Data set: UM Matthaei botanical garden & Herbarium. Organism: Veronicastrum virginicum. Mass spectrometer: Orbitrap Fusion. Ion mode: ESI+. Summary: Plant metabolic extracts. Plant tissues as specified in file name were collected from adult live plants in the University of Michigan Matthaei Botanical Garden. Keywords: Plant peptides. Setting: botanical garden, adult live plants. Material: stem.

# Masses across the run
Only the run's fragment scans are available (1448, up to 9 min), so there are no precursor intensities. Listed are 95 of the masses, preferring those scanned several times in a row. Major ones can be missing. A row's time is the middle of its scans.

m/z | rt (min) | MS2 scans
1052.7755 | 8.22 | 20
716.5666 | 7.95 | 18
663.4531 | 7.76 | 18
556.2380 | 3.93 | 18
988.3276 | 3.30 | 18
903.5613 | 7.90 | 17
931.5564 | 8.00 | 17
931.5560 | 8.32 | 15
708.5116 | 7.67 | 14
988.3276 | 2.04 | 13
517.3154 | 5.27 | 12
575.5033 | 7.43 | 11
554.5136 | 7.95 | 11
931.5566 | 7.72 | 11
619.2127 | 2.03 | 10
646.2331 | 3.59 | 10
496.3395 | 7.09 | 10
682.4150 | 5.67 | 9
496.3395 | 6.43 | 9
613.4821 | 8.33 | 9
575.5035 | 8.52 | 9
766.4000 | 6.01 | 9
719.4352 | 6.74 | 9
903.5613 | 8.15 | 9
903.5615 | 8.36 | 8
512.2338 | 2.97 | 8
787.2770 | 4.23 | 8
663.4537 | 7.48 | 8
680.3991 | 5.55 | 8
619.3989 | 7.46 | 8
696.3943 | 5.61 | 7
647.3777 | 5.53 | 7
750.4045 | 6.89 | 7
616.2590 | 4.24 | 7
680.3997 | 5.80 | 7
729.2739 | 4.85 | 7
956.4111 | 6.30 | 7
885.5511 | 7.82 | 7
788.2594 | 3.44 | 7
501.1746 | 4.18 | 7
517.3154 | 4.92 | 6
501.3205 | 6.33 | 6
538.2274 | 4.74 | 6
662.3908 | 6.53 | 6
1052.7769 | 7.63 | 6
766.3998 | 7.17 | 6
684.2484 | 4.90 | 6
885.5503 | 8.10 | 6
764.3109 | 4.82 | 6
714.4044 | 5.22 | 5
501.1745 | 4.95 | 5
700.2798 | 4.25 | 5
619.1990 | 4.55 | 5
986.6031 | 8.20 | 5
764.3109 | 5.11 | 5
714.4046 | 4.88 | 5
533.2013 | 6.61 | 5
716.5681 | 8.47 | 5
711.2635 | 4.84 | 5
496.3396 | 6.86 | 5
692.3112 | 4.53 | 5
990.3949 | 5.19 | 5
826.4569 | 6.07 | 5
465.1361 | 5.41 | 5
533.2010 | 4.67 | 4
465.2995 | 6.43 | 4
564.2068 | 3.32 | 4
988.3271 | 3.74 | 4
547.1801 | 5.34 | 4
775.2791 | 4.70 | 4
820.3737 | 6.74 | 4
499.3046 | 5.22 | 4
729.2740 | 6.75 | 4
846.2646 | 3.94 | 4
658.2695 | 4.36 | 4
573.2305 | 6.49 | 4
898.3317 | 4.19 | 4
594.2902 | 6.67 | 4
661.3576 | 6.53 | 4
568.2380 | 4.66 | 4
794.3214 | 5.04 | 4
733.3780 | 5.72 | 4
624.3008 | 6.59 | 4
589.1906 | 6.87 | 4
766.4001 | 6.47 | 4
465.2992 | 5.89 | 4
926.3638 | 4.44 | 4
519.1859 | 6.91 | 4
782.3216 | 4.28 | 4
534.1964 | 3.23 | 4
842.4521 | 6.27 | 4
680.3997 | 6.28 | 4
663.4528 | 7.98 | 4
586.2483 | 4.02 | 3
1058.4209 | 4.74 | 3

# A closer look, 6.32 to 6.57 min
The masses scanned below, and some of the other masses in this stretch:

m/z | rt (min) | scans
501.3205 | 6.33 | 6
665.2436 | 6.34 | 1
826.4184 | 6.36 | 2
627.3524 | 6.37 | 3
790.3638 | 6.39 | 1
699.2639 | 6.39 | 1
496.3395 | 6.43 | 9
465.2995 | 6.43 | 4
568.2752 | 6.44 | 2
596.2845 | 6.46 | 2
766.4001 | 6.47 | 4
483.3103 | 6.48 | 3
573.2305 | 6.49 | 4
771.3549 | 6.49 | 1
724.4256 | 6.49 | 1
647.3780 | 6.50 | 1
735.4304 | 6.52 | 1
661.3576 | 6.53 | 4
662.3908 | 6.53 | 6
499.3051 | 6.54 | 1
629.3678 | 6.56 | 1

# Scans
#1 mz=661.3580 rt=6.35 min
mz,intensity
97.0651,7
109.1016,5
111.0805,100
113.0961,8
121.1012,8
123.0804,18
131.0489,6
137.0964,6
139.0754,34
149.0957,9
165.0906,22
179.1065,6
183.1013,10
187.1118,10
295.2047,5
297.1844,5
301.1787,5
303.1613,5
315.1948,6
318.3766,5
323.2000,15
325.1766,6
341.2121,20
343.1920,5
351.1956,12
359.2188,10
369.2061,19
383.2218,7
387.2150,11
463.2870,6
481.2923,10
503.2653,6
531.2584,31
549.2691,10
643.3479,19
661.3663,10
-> Composition C36H53O11+; not identified further. Estimated probability 0.94. Likely class: Steroids and steroid derivatives.
Annotated peaks: 97.0651 = C6H9O+; 109.1016 = C8H13+; 111.0805 = C7H11O+; 113.0961 = C7H13O+; 121.1012 = C9H13+; 123.0804 = C8H11O+; 131.0489 = C9H7O+; 137.0964 = C9H13O+; 139.0754 = C8H11O2+; 149.0957 = C10H13O+; 165.0906 = C10H13O2+; 179.1065 = C11H15O2+; 183.1013 = C10H15O3+; 187.1118 = C13H15O+; 295.2047 = C21H27O+; 297.1844 = C20H25O2+; 301.1787 = C19H25O3+; 315.1948 = C20H27O3+; 323.2000 = C22H27O2+; 341.2121 = C22H29O3+; 343.1920 = C21H27O4+; 351.1956 = C23H27O3+; 369.2061 = C23H29O4+; 383.2218 = C24H31O4+; 387.2150 = C23H31O5+; 463.2870 = C30H39O4+ (loss of C6H14O7); 503.2653 = C28H39O8+ (loss of C8H14O3); 531.2584 = C29H39O9+ (loss of C7H14O2); 549.2691 = C29H41O10+ (loss of C7H12O); 643.3479 = C36H51O10+ (loss of H2O); 661.3663 = C36H53O11+ precursor

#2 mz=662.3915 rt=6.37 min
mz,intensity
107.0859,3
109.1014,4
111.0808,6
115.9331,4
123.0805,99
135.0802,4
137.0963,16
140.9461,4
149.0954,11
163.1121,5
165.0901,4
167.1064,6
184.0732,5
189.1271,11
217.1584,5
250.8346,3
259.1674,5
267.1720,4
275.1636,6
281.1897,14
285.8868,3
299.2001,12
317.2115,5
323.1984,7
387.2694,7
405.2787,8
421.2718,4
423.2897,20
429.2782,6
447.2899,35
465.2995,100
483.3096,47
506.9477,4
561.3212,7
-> Ion C36H56NO10+, likely [M+NH4]+ of C36H52O10; structure open. Estimated probability 0.99.
Annotated peaks: 111.0808 = C7H11O+; 123.0805 = C8H11O+; 137.0963 = C9H13O+; 149.0954 = C10H13O+; 163.1121 = C11H15O+; 167.1064 = C10H15O2+; 189.1271 = C13H17O+; 217.1584 = C15H21O+; 275.1636 = C17H23O3+; 281.1897 = C20H25O+; 299.2001 = C20H27O2+; 317.2115 = C20H29O3+; 405.2787 = C28H37O2+; 423.2897 = C28H39O3+; 465.2995 = C30H41O4+ (loss of C6H15NO6); 483.3096 = C30H43O5+ (loss of C6H13NO5); 561.3212 = C35H45O6+

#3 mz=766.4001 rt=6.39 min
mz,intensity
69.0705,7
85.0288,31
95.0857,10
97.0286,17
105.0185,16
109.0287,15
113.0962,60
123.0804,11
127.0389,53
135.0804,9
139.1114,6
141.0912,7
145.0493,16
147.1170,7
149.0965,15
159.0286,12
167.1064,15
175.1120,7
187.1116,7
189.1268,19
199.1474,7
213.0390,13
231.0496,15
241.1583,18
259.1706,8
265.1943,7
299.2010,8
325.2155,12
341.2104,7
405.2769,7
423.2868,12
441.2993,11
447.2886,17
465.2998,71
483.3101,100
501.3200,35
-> Ion C39H60NO14+, likely [M+NH4]+ of C39H56O14; structure open. Estimated probability 0.99. Likely class: Steroids and steroid derivatives.
Annotated peaks: 69.0705 = C5H9+; 85.0288 = C4H5O2+; 95.0857 = C7H11+; 97.0286 = C5H5O2+; 105.0185 = C3H5O4+; 109.0287 = C6H5O2+; 113.0962 = C7H13O+; 123.0804 = C8H11O+; 127.0389 = C6H7O3+; 135.0804 = C9H11O+; 139.1114 = C9H15O+; 141.0912 = C8H13O2+; 145.0493 = C6H9O4+; 147.1170 = C11H15+; 149.0965 = C10H13O+; 159.0286 = C6H7O5+; 167.1064 = C10H15O2+; 175.1120 = C12H15O+; 187.1116 = C13H15O+; 189.1268 = C13H17O+; 199.1474 = C15H19+; 213.0390 = C9H9O6+; 231.0496 = C9H11O7+; 241.1583 = C17H21O+; 259.1706 = C17H23O2+; 265.1943 = C20H25+; 299.2010 = C20H27O2+; 325.2155 = C22H29O2+; 341.2104 = C22H29O3+; 441.2993 = C28H41O4+; 447.2886 = C30H39O3+; 465.2998 = C30H41O4+; 483.3101 = C30H43O5+; 501.3200 = C30H45O6+

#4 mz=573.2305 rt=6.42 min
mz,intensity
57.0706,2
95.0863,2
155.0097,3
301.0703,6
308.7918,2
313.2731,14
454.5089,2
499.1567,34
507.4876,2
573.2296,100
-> Best ion formula, uncertain: C28H38NaO11+. Estimated probability 0.82.
Annotated peaks: 57.0706 = C4H9+; 95.0863 = C7H11+; 301.0703 = C16H13O6+; 499.1567 = C24H28NaO10+ (loss of C4H10O); 573.2296 = C28H38NaO11+ precursor

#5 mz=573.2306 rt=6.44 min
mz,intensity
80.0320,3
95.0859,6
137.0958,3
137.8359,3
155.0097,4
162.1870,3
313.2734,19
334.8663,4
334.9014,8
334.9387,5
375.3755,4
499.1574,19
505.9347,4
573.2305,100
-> Best ion formula, uncertain: C28H38NaO11+.

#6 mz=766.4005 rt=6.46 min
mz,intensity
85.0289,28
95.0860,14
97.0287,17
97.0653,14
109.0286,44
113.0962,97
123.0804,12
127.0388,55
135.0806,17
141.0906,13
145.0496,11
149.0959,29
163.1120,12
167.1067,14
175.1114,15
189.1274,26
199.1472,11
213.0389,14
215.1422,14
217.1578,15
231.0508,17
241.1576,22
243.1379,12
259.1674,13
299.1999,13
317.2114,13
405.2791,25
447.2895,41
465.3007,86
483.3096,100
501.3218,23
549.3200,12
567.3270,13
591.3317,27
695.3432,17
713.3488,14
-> Ion C39H60NO14+, likely [M+NH4]+ of C39H56O14; structure open. Estimated probability 0.98. Likely class: Steroids and steroid derivatives.
Annotated peaks: 85.0289 = C4H5O2+; 95.0860 = C7H11+; 97.0287 = C5H5O2+; 97.0653 = C6H9O+; 109.0286 = C6H5O2+; 113.0962 = C7H13O+; 123.0804 = C8H11O+; 127.0388 = C6H7O3+; 135.0806 = C9H11O+; 141.0906 = C8H13O2+; 145.0496 = C6H9O4+; 149.0959 = C10H13O+; 163.1120 = C11H15O+; 167.1067 = C10H15O2+; 175.1114 = C12H15O+; 189.1274 = C13H17O+; 213.0389 = C9H9O6+; 215.1422 = C15H19O+; 217.1578 = C15H21O+; 231.0508 = C9H11O7+; 243.1379 = C16H19O2+; 299.1999 = C20H27O2+; 317.2114 = C20H29O3+; 405.2791 = C28H37O2+; 447.2895 = C30H39O3+; 465.3007 = C30H41O4+; 483.3096 = C30H43O5+; 501.3218 = C30H45O6+; 591.3317 = C36H47O7+; 695.3432 = C39H51O11+

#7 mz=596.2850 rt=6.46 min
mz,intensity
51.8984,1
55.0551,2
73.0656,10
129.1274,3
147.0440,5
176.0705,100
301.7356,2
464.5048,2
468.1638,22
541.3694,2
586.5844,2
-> Formula candidates: C33H42NO9+, score 0.58. Under C33H42NO9+: fragments: 468.1638 C25H26NO8+, 176.0705 C10H10NO2+, 147.0440 C9H7O2+, 73.0656 C4H9O+.

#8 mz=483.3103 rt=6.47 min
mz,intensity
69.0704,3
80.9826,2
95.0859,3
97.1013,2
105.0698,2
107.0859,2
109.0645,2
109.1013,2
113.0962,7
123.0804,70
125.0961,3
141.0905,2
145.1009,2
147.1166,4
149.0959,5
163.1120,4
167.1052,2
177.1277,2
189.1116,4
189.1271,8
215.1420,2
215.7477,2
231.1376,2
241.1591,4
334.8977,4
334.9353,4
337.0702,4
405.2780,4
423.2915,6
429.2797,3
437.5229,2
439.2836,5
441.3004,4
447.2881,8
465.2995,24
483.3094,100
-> Composition C30H43O5+; not identified further. Estimated probability 0.99. Likely class: Steroids and steroid derivatives. May be an in-source fragment.
Annotated peaks: 69.0704 = C5H9+; 95.0859 = C7H11+; 113.0962 = C7H13O+; 123.0804 = C8H11O+; 125.0961 = C8H13O+; 147.1166 = C11H15+; 149.0959 = C10H13O+; 163.1120 = C11H15O+; 189.1116 = C9H17O4+; 189.1271 = C13H17O+; 241.1591 = C17H21O+; 405.2780 = C28H37O2+ (loss of C2H6O3); 423.2915 = C28H39O3+ (loss of C2H4O2); 439.2836 = C28H39O4+ (loss of C2H4O); 441.3004 = C28H41O4+ (loss of C2H2O); 447.2881 = C30H39O3+ (loss of 2 H2O); 465.2995 = C30H41O4+ (loss of H2O); 483.3094 = C30H43O5+ precursor

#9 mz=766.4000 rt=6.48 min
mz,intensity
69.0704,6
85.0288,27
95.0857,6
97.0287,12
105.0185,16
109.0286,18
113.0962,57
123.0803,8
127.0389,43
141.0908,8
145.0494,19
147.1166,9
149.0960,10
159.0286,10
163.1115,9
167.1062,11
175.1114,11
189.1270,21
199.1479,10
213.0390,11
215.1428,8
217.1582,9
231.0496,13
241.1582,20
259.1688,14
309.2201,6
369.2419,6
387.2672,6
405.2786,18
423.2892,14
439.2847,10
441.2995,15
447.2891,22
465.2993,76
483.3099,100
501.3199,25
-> Ion C39H60NO14+, likely [M+NH4]+ of C39H56O14; structure open. Estimated probability 0.99. Likely class: Steroids and steroid derivatives.
Annotated peaks: 69.0704 = C5H9+; 85.0288 = C4H5O2+; 95.0857 = C7H11+; 97.0287 = C5H5O2+; 105.0185 = C3H5O4+; 109.0286 = C6H5O2+; 113.0962 = C7H13O+; 123.0803 = C8H11O+; 127.0389 = C6H7O3+; 141.0908 = C8H13O2+; 145.0494 = C6H9O4+; 147.1166 = C11H15+; 149.0960 = C10H13O+; 159.0286 = C6H7O5+; 163.1115 = C11H15O+; 167.1062 = C10H15O2+; 175.1114 = C12H15O+; 189.1270 = C13H17O+; 199.1479 = C15H19+; 213.0390 = C9H9O6+; 215.1428 = C15H19O+; 217.1582 = C15H21O+; 231.0496 = C9H11O7+; 241.1582 = C17H21O+; 259.1688 = C17H23O2+; 309.2201 = C22H29O+; 369.2419 = C24H33O3+; 387.2672 = C28H35O+; 405.2786 = C28H37O2+; 423.2892 = C28H39O3+; 439.2847 = C28H39O4+; 441.2995 = C28H41O4+; 447.2891 = C30H39O3+; 465.2993 = C30H41O4+; 483.3099 = C30H43O5+; 501.3199 = C30H45O6+

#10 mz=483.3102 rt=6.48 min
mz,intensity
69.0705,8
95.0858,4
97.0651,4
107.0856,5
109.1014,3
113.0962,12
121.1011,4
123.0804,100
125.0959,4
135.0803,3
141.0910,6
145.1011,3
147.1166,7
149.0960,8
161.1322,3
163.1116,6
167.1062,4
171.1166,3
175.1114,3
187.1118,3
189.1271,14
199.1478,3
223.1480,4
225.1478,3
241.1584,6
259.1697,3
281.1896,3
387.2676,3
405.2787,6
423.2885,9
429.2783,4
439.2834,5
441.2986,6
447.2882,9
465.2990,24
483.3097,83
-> Composition C30H43O5+; not identified further. Estimated probability 0.99. Likely class: Steroids and steroid derivatives. May be an in-source fragment.
Annotated peaks: 69.0705 = C5H9+; 95.0858 = C7H11+; 107.0856 = C8H11+; 113.0962 = C7H13O+; 123.0804 = C8H11O+; 125.0959 = C8H13O+; 141.0910 = C8H13O2+; 147.1166 = C11H15+; 149.0960 = C10H13O+; 163.1116 = C11H15O+; 167.1062 = C10H15O2+; 189.1271 = C13H17O+; 241.1584 = C17H21O+; 405.2787 = C28H37O2+ (loss of C2H6O3); 423.2885 = C28H39O3+ (loss of C2H4O2); 439.2834 = C28H39O4+ (loss of C2H4O); 441.2986 = C28H41O4+ (loss of C2H2O); 447.2882 = C30H39O3+ (loss of 2 H2O); 465.2990 = C30H41O4+ (loss of H2O); 483.3097 = C30H43O5+ precursor

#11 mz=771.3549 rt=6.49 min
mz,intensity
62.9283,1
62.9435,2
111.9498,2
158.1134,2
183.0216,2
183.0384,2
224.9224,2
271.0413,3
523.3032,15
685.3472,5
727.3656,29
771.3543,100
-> Elutes with scan 3, and together they fit one molecule, C39H56O14, as [M+NH4]+ there and [M+Na]+ here. That would make the ion C39H56NaO14+.
Annotated peaks: 271.0413 = C9H12NaO8+; 685.3472 = C34H53O14+ (loss of C5H3Na); 727.3656 = C38H56NaO12+ (loss of CO2); 771.3543 = C39H56NaO14+ precursor

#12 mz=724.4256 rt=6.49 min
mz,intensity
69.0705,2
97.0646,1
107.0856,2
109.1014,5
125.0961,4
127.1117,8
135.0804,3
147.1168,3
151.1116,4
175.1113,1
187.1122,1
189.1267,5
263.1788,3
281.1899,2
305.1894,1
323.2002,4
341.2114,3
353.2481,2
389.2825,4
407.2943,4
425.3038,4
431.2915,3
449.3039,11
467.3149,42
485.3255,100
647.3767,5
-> Ion C38H62NO12+, likely [M+NH4]+ of C38H58O12; structure open. Estimated probability 0.99. Likely class: Steroids and steroid derivatives.
Annotated peaks: 109.1014 = C8H13+; 125.0961 = C8H13O+; 127.1117 = C8H15O+; 189.1267 = C13H17O+; 323.2002 = C22H27O2+; 467.3149 = C30H43O4+; 485.3255 = C30H45O5+; 647.3767 = C36H55O10+ (loss of C2H7NO2)
Structure candidates for C38H58O12 [M+NH4]+, most likely first: CC(=O)OC(C)(C)CCC(=O)C(C)C1C(O)CC2(C)C3CC=C4C(CC(OC5OC(CO)C(O)C(O)C5O)C(=O)C4(C)C)C3(C)C(=O)CC12C (in silico), p=0.19; CC(=O)OC(C)(C)C=CC(=O)C(C)(O)C1CCC2(C)C3CC=C4C(CC(OC5OC(CO)C(O)C(O)C5O)C(O)C4(C)C)C3(C)C(=O)CC12C, p=0.03; something else, p=0.78

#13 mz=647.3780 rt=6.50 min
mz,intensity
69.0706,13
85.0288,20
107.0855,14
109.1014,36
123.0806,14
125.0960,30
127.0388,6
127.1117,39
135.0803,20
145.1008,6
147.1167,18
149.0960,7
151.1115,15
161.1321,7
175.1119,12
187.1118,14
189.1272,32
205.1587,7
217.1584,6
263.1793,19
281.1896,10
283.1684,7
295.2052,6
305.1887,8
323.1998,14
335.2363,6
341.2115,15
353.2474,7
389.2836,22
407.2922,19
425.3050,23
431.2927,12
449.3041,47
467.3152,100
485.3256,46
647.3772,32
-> Composition C36H55O10+; not identified further. Estimated probability 0.98.
Annotated peaks: 69.0706 = C5H9+; 85.0288 = C4H5O2+; 107.0855 = C8H11+; 109.1014 = C8H13+; 123.0806 = C8H11O+; 125.0960 = C8H13O+; 127.0388 = C6H7O3+; 127.1117 = C8H15O+; 135.0803 = C9H11O+; 145.1008 = C11H13+; 147.1167 = C11H15+; 149.0960 = C10H13O+; 151.1115 = C10H15O+; 161.1321 = C12H17+; 175.1119 = C12H15O+; 187.1118 = C13H15O+; 189.1272 = C13H17O+; 205.1587 = C14H21O+; 217.1584 = C15H21O+; 263.1793 = C20H23+; 281.1896 = C20H25O+; 283.1684 = C19H23O2+; 295.2052 = C21H27O+; 305.1887 = C22H25O+; 323.1998 = C22H27O2+; 335.2363 = C24H31O+; 341.2115 = C22H29O3+; 353.2474 = C24H33O2+; 389.2836 = C28H37O+; 425.3050 = C28H41O3+; 449.3041 = C30H41O3+ (loss of C6H14O7); 467.3152 = C30H43O4+ (loss of C6H12O6); 485.3256 = C30H45O5+ (loss of C6H10O5); 647.3772 = C36H55O10+ precursor

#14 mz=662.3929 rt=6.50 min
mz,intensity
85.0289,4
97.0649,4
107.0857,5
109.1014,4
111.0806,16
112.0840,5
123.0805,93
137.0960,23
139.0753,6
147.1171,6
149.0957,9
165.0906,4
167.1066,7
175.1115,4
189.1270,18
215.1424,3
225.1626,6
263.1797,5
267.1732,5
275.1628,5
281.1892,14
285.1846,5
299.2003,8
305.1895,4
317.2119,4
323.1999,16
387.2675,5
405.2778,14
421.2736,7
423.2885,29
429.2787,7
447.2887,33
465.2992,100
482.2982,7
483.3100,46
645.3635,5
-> Ion C36H56NO10+, likely [M+NH4]+ of C36H52O10; structure open. Estimated probability 0.99.
Annotated peaks: 85.0289 = C4H5O2+; 107.0857 = C8H11+; 111.0806 = C7H11O+; 123.0805 = C8H11O+; 137.0960 = C9H13O+; 139.0753 = C8H11O2+; 147.1171 = C11H15+; 149.0957 = C10H13O+; 165.0906 = C10H13O2+; 167.1066 = C10H15O2+; 189.1270 = C13H17O+; 263.1797 = C20H23+; 267.1732 = C19H23O+; 281.1892 = C20H25O+; 285.1846 = C19H25O2+; 299.2003 = C20H27O2+; 323.1999 = C22H27O2+; 405.2778 = C28H37O2+; 421.2736 = C28H37O3+; 423.2885 = C28H39O3+; 465.2992 = C30H41O4+ (loss of C6H15NO6); 482.2982 = C22H44NO10+ (loss of C14H12); 483.3100 = C30H43O5+ (loss of C6H13NO5); 645.3635 = C36H53O10+ (loss of NH3)

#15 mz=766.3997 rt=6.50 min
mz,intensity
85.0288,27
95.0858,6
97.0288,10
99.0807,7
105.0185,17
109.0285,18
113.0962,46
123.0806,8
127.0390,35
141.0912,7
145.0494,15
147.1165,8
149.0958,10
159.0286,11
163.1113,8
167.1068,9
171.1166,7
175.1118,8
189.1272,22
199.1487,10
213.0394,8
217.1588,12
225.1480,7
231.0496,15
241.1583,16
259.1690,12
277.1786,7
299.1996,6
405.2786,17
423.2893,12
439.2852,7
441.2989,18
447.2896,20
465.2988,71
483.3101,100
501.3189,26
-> Ion C39H60NO14+, likely [M+NH4]+ of C39H56O14; structure open. Estimated probability 0.99. Likely class: Steroids and steroid derivatives.
Annotated peaks: 85.0288 = C4H5O2+; 95.0858 = C7H11+; 97.0288 = C5H5O2+; 99.0807 = C6H11O+; 105.0185 = C3H5O4+; 109.0285 = C6H5O2+; 113.0962 = C7H13O+; 123.0806 = C8H11O+; 127.0390 = C6H7O3+; 141.0912 = C8H13O2+; 145.0494 = C6H9O4+; 147.1165 = C11H15+; 149.0958 = C10H13O+; 159.0286 = C6H7O5+; 163.1113 = C11H15O+; 167.1068 = C10H15O2+; 171.1166 = C13H15+; 175.1118 = C12H15O+; 189.1272 = C13H17O+; 199.1487 = C15H19+; 213.0394 = C9H9O6+; 217.1588 = C15H21O+; 225.1480 = C13H21O3+; 231.0496 = C9H11O7+; 241.1583 = C17H21O+; 259.1690 = C17H23O2+; 299.1996 = C20H27O2+; 405.2786 = C28H37O2+; 423.2893 = C28H39O3+; 439.2852 = C28H39O4+; 441.2989 = C28H41O4+; 447.2896 = C30H39O3+; 465.2988 = C30H41O4+; 483.3101 = C30H43O5+

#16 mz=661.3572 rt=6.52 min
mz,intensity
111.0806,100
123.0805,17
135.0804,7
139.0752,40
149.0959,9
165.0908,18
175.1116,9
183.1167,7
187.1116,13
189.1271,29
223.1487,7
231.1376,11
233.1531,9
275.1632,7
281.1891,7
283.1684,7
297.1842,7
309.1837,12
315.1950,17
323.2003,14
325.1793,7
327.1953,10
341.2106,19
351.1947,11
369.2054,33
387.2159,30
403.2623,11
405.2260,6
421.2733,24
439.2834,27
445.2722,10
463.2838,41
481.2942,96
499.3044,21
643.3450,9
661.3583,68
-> Composition C36H53O11+; not identified further. Estimated probability 1.00. Likely class: Steroids and steroid derivatives.
Annotated peaks: 111.0806 = C7H11O+; 123.0805 = C8H11O+; 135.0804 = C9H11O+; 139.0752 = C8H11O2+; 149.0959 = C10H13O+; 165.0908 = C10H13O2+; 175.1116 = C12H15O+; 183.1167 = C14H15+; 187.1116 = C13H15O+; 189.1271 = C13H17O+; 223.1487 = C17H19+; 231.1376 = C15H19O2+; 233.1531 = C15H21O2+; 275.1632 = C17H23O3+; 281.1891 = C20H25O+; 283.1684 = C19H23O2+; 297.1842 = C20H25O2+; 309.1837 = C21H25O2+; 315.1950 = C20H27O3+; 323.2003 = C22H27O2+; 325.1793 = C21H25O3+; 327.1953 = C21H27O3+; 341.2106 = C22H29O3+; 351.1947 = C23H27O3+; 369.2054 = C23H29O4+; 387.2159 = C23H31O5+; 403.2623 = C28H35O2+; 405.2260 = C23H33O6+; 421.2733 = C28H37O3+; 439.2834 = C28H39O4+; 463.2838 = C30H39O4+ (loss of C6H14O7); 481.2942 = C30H41O5+ (loss of C6H12O6); 499.3044 = C30H43O6+ (loss of C6H10O5); 643.3450 = C36H51O10+ (loss of H2O); 661.3583 = C36H53O11+ precursor

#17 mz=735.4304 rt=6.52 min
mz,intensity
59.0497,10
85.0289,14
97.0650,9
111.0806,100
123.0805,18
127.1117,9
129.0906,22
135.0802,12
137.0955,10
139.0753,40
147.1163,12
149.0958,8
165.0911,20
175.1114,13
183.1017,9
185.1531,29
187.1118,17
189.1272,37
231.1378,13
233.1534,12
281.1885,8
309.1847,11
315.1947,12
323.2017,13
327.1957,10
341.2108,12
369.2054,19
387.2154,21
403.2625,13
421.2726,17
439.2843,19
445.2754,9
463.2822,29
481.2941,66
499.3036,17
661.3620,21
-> Ion C40H63O12+, likely [M+H]+ of C40H62O12; structure open. Estimated probability 0.96. Likely class: Steroids and steroid derivatives.
Annotated peaks: 59.0497 = C3H7O+; 85.0289 = C4H5O2+; 97.0650 = C6H9O+; 111.0806 = C7H11O+; 123.0805 = C8H11O+; 127.1117 = C8H15O+; 129.0906 = C7H13O2+; 135.0802 = C9H11O+; 137.0955 = C9H13O+; 139.0753 = C8H11O2+; 147.1163 = C11H15+; 149.0958 = C10H13O+; 165.0911 = C10H13O2+; 175.1114 = C12H15O+; 183.1017 = C10H15O3+; 185.1531 = C11H21O2+; 187.1118 = C13H15O+; 189.1272 = C13H17O+; 231.1378 = C15H19O2+; 233.1534 = C15H21O2+; 309.1847 = C21H25O2+; 315.1947 = C20H27O3+; 323.2017 = C22H27O2+; 327.1957 = C21H27O3+; 341.2108 = C22H29O3+; 369.2054 = C23H29O4+; 387.2154 = C23H31O5+; 403.2625 = C28H35O2+; 421.2726 = C28H37O3+; 439.2843 = C28H39O4+; 481.2941 = C30H41O5+; 499.3036 = C30H43O6+; 661.3620 = C36H53O11+ (loss of C4H10O)

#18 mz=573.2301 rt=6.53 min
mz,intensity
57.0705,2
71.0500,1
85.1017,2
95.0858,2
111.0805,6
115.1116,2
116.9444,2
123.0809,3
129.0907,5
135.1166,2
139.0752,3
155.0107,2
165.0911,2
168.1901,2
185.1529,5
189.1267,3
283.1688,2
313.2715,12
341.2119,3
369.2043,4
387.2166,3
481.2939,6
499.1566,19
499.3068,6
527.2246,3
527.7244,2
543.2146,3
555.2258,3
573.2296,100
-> Best ion formula, uncertain: C28H38NaO11+. Estimated probability 0.58.
Annotated peaks: 57.0705 = C4H9+; 71.0500 = C4H7O+; 85.1017 = C6H13+; 95.0858 = C7H11+; 111.0805 = C7H11O+; 115.1116 = C7H15O+; 123.0809 = C8H11O+; 129.0907 = C7H13O2+; 135.1166 = C10H15+; 139.0752 = C8H11O2+; 165.0911 = C10H13O2+; 185.1529 = C11H21O2+; 189.1267 = C13H17O+; 283.1688 = C19H23O2+; 341.2119 = C22H29O3+; 369.2043 = C21H30NaO4+; 499.1566 = C24H28NaO10+ (loss of C4H10O); 527.2246 = C27H36NaO9+ (loss of CH2O2); 573.2296 = C28H38NaO11+ precursor

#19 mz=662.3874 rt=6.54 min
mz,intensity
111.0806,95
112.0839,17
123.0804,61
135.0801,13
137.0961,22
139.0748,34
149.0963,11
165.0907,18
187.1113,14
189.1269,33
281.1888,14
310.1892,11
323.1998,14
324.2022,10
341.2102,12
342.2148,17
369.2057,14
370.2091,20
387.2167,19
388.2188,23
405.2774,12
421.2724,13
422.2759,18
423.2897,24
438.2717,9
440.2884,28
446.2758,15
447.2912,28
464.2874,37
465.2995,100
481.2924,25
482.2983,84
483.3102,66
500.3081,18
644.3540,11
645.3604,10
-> Composition C36H56NO10+; not identified further. This scan alone may not settle the call. Estimated probability 0.97.
Annotated peaks: 111.0806 = C7H11O+; 123.0804 = C8H11O+; 135.0801 = C9H11O+; 137.0961 = C9H13O+; 139.0748 = C8H11O2+; 149.0963 = C10H13O+; 165.0907 = C10H13O2+; 187.1113 = C13H15O+; 189.1269 = C13H17O+; 281.1888 = C20H25O+; 323.1998 = C22H27O2+; 324.2022 = C14H30NO7+; 341.2102 = C22H29O3+; 369.2057 = C23H29O4+; 370.2091 = C15H32NO9+; 387.2167 = C23H31O5+; 388.2188 = C15H34NO10+; 405.2774 = C28H37O2+; 421.2724 = C28H37O3+; 422.2759 = C20H40NO8+; 423.2897 = C28H39O3+; 438.2717 = C20H40NO9+; 446.2758 = C22H40NO8+; 464.2874 = C22H42NO9+ (loss of C14H14O); 465.2995 = C30H41O4+ (loss of C6H15NO6); 482.2983 = C22H44NO10+ (loss of C14H12); 483.3102 = C30H43O5+ (loss of C6H13NO5); 644.3540 = C36H52O10+•

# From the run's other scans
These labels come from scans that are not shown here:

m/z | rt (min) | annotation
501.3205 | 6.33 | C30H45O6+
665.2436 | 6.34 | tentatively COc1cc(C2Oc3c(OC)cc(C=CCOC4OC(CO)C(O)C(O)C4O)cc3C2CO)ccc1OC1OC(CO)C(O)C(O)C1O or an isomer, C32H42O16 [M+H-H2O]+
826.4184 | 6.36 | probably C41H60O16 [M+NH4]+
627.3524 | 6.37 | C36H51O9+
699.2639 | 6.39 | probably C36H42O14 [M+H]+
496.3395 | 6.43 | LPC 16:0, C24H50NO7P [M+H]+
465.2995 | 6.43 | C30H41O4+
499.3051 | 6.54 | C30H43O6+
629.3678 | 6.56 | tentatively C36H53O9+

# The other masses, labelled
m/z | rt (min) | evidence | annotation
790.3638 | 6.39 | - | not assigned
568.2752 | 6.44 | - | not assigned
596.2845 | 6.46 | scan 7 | not assigned
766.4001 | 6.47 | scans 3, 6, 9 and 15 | probably C39H56O14 [M+NH4]+
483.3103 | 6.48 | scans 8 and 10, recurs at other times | C30H43O5+ (perhaps background, or a peak's tail)
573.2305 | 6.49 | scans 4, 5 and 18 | tentatively C28H38NaO11+
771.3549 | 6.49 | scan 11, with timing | probably [M+Na]+ of the molecule that gives 766.4001 (C39H56O14)
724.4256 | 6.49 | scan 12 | probably C38H58O12 [M+NH4]+
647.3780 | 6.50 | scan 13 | C36H55O10+
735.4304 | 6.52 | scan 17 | probably C40H62O12 [M+H]+
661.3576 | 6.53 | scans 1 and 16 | C36H53O11+
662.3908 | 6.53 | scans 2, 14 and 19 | probably C36H52O10 [M+NH4]+

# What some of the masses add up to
- At 6.47 min, 2 masses probably come from one molecule, C39H56O14: 766.4001 [M+NH4]+ and 771.3549 [M+Na]+.